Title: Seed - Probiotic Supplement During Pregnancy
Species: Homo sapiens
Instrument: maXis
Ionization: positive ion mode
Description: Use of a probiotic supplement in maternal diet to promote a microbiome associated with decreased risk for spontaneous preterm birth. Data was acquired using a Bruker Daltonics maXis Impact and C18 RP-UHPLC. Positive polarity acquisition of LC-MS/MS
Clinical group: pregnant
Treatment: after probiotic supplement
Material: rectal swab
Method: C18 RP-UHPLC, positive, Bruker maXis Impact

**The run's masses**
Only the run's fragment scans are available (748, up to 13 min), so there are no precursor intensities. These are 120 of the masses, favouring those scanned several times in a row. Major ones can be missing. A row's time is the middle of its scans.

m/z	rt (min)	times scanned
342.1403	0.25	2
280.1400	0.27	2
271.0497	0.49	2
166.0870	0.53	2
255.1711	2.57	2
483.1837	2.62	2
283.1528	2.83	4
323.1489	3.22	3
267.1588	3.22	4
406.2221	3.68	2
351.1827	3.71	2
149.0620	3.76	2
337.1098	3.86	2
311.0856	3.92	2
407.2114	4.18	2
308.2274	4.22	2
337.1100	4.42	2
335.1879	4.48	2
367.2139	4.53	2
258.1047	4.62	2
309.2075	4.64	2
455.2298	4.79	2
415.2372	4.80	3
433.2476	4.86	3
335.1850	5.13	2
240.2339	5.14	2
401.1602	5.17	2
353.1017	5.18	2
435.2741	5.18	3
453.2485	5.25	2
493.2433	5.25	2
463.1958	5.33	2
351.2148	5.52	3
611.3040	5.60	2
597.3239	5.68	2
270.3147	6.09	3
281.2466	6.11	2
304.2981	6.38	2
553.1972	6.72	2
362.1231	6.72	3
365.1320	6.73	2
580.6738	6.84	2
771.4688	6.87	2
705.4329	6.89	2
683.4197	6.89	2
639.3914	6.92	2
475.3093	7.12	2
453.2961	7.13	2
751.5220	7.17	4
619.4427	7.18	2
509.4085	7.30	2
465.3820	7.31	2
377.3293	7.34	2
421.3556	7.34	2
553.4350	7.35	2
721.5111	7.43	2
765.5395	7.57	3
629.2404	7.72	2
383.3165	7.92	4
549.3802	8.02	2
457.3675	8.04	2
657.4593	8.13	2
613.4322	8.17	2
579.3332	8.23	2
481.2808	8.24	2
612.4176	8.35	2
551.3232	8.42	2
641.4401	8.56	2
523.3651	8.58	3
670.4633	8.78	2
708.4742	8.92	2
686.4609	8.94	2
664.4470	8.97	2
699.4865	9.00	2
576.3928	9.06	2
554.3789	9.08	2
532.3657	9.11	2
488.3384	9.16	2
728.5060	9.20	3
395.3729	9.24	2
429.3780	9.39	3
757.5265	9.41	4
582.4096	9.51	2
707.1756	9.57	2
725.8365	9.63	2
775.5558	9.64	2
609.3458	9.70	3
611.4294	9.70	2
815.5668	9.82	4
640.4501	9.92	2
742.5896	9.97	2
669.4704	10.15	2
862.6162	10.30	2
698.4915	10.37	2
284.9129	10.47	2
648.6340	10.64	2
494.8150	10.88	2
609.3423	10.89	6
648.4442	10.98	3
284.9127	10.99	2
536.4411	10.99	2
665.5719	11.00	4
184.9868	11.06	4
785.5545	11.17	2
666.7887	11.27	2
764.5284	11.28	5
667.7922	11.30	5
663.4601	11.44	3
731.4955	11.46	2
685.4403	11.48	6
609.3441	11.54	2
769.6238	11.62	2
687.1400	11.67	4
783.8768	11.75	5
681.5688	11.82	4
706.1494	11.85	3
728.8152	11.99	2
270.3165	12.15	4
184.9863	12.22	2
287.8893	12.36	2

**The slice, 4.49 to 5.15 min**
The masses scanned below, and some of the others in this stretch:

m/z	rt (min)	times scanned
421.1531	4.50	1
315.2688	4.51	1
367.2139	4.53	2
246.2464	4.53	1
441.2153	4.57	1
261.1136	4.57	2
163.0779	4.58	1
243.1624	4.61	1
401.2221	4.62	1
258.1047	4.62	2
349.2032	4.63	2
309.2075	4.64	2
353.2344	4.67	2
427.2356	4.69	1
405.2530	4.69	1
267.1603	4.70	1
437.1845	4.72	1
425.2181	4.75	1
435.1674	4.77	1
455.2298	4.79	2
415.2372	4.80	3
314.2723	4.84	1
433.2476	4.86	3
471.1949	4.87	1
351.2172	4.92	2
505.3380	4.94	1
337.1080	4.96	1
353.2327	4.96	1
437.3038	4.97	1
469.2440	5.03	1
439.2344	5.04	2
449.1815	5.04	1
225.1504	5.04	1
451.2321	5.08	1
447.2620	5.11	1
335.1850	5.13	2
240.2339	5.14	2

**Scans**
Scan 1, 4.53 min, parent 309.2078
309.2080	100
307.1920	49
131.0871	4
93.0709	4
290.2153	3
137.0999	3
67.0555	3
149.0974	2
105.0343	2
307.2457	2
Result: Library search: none. Formula candidates: C18H29O4+, score 0.53. If right, neutral C18H28O4, [M+H]+. If C18H29O4+: peaks explained: 149.0974 C10H13O+, 131.0871 C10H11+, 105.0343 C7H5O+, 93.0709 C7H9+, 67.0555 C5H7+.

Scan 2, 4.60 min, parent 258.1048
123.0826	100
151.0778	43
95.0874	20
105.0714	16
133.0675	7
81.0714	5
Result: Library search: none. No confident formula. By mass alone: 123.0826 C8H11O+, 95.0874 C7H11+.

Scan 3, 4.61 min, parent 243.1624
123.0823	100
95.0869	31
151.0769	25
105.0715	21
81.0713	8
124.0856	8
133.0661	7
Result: Ion C13H23O4+, likely [M+H]+ of C13H22O4; structure open. (p = 0.89).
Assigned peaks:
- 133.0661 C9H9O+
- 123.0823 C8H11O+
- 105.0715 C8H9+
- 95.0869 C7H11+
- 81.0713 C6H9+

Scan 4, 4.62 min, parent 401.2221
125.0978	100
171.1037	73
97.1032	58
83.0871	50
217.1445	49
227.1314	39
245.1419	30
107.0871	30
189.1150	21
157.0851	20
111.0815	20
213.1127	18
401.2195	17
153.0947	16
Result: Ion formula probably C20H33O8+. (p = 0.78).
Assigned peaks:
- 401.2195 precursor
- 217.1445 C11H21O4+
- 213.1127 C11H17O4+
- 171.1037 C9H15O3+
- 157.0851 C8H13O3+
- 125.0978 C8H13O+
- 111.0815 C7H11O+
- 107.0871 C8H11+
- 97.1032 C7H13+
- 83.0871 C6H11+

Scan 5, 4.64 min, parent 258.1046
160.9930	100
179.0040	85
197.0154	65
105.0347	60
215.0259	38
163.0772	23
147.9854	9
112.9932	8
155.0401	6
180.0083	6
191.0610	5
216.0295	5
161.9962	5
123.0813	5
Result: Reads as metal adduct ion. (p = 0.55)

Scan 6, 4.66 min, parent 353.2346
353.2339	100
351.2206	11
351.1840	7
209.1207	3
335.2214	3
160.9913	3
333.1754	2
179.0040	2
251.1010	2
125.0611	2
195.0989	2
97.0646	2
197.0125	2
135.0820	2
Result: Ion formula probably C18H34NaO5+. This scan alone may not settle the call.

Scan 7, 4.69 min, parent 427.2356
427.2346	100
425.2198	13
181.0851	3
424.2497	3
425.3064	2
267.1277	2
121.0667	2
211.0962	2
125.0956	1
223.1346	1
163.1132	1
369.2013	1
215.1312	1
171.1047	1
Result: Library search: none. Formula candidates: C23H31N4O4+, score 0.33.

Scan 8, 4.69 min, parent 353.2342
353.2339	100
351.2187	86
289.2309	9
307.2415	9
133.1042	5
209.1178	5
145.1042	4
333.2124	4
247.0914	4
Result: Ion formula probably C18H34NaO5+. This scan alone may not settle the call.

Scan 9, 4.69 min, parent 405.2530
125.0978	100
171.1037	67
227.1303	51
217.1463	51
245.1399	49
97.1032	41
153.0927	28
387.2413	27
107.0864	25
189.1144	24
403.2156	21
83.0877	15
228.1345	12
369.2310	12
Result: Ion formula probably C20H37O8+.
Assigned peaks:
- 387.2413 C20H35O7+ (loss of H2O)
- 369.2310 C20H33O6+ (loss of 2 H2O)
- 245.1399 C12H21O5+
- 227.1303 C12H19O4+
- 217.1463 C11H21O4+
- 189.1144 C9H17O4+
- 171.1037 C9H15O3+
- 153.0927 C9H13O2+
- 125.0978 C8H13O+
- 107.0864 C8H11+
- 97.1032 C7H13+

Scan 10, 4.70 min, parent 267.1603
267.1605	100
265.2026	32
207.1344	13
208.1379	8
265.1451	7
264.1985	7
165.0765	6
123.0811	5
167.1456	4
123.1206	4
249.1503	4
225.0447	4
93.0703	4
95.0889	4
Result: Ion formula probably C15H23O4+.

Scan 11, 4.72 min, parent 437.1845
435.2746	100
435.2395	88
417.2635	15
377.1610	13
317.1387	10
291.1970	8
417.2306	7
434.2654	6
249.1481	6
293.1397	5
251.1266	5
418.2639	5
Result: Ion formula probably C20H30NaO9+. Much of the strong signal is not assigned to this ion.

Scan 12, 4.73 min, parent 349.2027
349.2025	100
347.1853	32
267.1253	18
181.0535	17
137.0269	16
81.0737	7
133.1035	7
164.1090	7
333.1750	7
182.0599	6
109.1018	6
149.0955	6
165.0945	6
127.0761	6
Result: Ion formula probably C18H30NaO5+. This ion alone may not settle the call.

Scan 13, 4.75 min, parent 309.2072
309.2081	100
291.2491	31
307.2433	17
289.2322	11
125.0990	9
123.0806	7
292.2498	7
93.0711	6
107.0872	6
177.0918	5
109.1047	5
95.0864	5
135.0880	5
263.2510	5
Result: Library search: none. No confident formula. By mass alone: 107.0872 C8H11+, 95.0864 C7H11+, 93.0711 C7H9+.

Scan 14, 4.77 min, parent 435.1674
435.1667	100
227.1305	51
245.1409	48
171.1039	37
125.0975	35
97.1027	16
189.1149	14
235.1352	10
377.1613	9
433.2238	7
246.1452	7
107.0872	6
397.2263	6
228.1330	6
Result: Ion formula probably C20H28NaO9+. This scan alone may not settle the call. (p = 0.67).
Assigned peaks:
- 435.1667 precursor
- 245.1409 C12H21O5+
- 235.1352 C14H19O3+
- 227.1305 C12H19O4+
- 171.1039 C9H15O3+
- 125.0975 C8H13O+
- 107.0872 C8H11+
- 97.1027 C7H13+

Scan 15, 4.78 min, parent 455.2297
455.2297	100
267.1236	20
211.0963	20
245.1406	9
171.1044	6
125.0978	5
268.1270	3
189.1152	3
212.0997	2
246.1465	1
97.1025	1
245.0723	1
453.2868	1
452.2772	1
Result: Ion formula probably C21H36NaO9+.
Assigned peaks:
- 455.2297 precursor
- 245.1406 C12H21O5+
- 125.0978 C8H13O+
- 97.1025 C7H13+

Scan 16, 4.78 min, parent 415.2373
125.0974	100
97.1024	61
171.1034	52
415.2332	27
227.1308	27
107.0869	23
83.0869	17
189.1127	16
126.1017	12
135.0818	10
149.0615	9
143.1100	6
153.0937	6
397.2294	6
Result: Ion formula probably C21H35O8+. (p = 0.67).
Assigned peaks:
- 415.2332 precursor
- 227.1308 C12H19O4+
- 189.1127 C9H17O4+
- 171.1034 C9H15O3+
- 149.0615 C9H9O2+
- 135.0818 C9H11O+
- 125.0974 C8H13O+
- 107.0869 C8H11+
- 97.1024 C7H13+
- 83.0869 C6H11+

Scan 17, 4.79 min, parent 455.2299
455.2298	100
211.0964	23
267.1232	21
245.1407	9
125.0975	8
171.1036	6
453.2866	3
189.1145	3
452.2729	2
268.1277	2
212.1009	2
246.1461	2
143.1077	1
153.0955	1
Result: Ion formula probably C21H36NaO9+.
Assigned peaks:
- 455.2298 precursor
- 245.1407 C12H21O5+
- 189.1145 C9H17O4+
- 171.1036 C9H15O3+
- 143.1077 C8H15O2+
- 125.0975 C8H13O+

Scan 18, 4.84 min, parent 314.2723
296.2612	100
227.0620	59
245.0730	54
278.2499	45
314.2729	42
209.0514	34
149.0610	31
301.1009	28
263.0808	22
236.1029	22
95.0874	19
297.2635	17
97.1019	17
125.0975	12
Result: Ion formula probably C18H36NO3+.

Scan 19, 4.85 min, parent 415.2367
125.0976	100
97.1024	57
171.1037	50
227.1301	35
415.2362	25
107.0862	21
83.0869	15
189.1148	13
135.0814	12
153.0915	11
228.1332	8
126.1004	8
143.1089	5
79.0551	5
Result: Ion formula probably C21H35O8+. (p = 0.67).
Assigned peaks:
- 415.2362 precursor
- 227.1301 C12H19O4+
- 171.1037 C9H15O3+
- 153.0915 C9H13O2+
- 135.0814 C9H11O+
- 125.0976 C8H13O+
- 107.0862 C8H11+
- 97.1024 C7H13+
- 83.0869 C6H11+
- 79.0551 C6H7+

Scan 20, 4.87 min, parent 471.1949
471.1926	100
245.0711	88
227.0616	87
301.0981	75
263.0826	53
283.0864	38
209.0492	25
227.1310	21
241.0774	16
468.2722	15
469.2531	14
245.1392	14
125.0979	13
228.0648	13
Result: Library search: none. Formula candidates: C25H31N2O5S+, score 0.08. By mass alone: 125.0979 C8H13O+.

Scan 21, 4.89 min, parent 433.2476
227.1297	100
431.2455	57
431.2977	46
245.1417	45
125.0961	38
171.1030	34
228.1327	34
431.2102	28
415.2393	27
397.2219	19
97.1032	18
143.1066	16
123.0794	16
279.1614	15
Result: Ion formula C21H37O9+; adduct and structure open. This scan alone may not settle the call.

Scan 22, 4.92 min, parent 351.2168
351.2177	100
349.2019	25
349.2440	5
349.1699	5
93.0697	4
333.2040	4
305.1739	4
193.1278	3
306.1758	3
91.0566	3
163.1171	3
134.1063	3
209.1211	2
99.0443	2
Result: Ion formula probably C18H32NaO5+. This scan alone may not settle the call.

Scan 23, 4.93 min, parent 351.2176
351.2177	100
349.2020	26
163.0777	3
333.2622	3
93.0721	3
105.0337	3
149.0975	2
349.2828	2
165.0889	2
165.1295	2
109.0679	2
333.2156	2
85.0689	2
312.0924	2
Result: Ion formula probably C18H32NaO5+. This scan alone may not settle the call.

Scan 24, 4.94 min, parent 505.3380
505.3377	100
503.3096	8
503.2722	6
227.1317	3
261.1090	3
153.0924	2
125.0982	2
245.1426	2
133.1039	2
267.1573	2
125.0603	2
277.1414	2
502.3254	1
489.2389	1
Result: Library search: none. No confident formula.

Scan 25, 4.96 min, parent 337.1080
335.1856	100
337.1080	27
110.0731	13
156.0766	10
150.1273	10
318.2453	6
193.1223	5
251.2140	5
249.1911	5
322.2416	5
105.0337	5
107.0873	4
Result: Ion formula probably C18H18NaO5+. This ion alone may not settle the call. Much of the strong signal is not assigned to this ion.

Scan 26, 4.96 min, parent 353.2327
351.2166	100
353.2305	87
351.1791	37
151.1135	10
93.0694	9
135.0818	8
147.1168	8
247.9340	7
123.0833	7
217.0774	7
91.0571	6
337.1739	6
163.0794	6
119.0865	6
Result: Ion formula probably C18H34NaO5+. This scan alone may not settle the call.

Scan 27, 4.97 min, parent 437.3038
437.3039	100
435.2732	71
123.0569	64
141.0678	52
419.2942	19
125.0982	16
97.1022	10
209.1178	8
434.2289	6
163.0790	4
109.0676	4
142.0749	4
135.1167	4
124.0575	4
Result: Ion formula probably C24H41N2O5+. This scan alone may not settle the call. (p = 0.72).
Assigned peaks:
- 437.3039 precursor
- 419.2942 C24H39N2O4+ (loss of H2O)
- 209.1178 C12H17O3+
- 141.0678 C6H9N2O2+
- 135.1167 C10H15+
- 125.0982 C8H13O+
- 123.0569 C6H7N2O+
- 97.1022 C7H13+

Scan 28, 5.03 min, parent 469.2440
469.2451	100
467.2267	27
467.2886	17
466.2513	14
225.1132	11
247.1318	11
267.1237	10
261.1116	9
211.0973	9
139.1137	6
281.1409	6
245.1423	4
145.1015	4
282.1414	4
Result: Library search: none. No confident formula. By mass alone: 139.1137 C9H15O+.

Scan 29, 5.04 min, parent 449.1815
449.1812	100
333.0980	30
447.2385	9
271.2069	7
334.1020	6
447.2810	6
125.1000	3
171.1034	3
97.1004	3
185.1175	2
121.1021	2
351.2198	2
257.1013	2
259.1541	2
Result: Ion formula probably C21H30NaO9+. This scan alone may not settle the call. (p = 0.71).
Assigned peaks:
- 449.1812 precursor
- 333.0980 C15H18NaO7+
- 185.1175 C10H17O3+
- 171.1034 C9H15O3+
- 121.1021 C9H13+
- 97.1004 C7H13+

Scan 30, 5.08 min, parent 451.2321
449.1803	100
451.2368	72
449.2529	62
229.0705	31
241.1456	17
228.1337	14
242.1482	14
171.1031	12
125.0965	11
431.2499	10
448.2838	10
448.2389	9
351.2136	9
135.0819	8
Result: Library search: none. No confident formula.

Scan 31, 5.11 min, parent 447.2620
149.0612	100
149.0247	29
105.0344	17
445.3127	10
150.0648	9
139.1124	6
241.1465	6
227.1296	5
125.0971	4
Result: Ion formula probably C22H39O9+.
Assigned peaks:
- 241.1465 C13H21O4+
- 227.1296 C12H19O4+
- 149.0612 C9H9O2+
- 149.0247 C8H5O3+
- 139.1124 C9H15O+
- 125.0971 C8H13O+
- 105.0344 C7H5O+

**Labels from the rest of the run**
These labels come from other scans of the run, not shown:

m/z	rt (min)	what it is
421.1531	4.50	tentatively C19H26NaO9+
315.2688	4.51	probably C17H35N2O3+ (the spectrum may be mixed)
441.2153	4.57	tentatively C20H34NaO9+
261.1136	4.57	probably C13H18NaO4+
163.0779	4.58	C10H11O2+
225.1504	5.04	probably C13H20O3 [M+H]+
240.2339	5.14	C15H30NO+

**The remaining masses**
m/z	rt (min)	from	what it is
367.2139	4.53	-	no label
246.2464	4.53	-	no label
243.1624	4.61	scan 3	probably C13H22O4 [M+H]+
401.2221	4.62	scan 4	tentatively C20H33O8+
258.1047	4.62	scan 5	probably a metal adduct ion
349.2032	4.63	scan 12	tentatively C18H30NaO5+
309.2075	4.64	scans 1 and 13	no label
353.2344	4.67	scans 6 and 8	tentatively C18H34NaO5+
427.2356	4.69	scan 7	no label
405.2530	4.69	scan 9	tentatively C20H37O8+
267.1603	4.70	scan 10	tentatively C15H23O4+
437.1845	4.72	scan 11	tentatively C20H30NaO9+ (the spectrum may be mixed)
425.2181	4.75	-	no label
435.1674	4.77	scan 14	tentatively C20H28NaO9+
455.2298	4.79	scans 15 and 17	tentatively C21H36NaO9+
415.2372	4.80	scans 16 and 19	tentatively C21H35O8+
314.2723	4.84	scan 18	tentatively C18H36NO3+
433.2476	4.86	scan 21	probably C21H37O9+
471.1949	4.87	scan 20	no label
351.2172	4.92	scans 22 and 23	tentatively C18H32NaO5+
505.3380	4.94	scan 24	no label
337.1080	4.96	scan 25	tentatively C18H18NaO5+ (the spectrum may be mixed)
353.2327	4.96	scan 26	tentatively C18H34NaO5+
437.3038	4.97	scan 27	tentatively C24H41N2O5+
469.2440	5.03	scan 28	no label
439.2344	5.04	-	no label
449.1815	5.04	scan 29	tentatively C21H30NaO9+
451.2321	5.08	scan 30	no label
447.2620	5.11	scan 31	tentatively C22H39O9+
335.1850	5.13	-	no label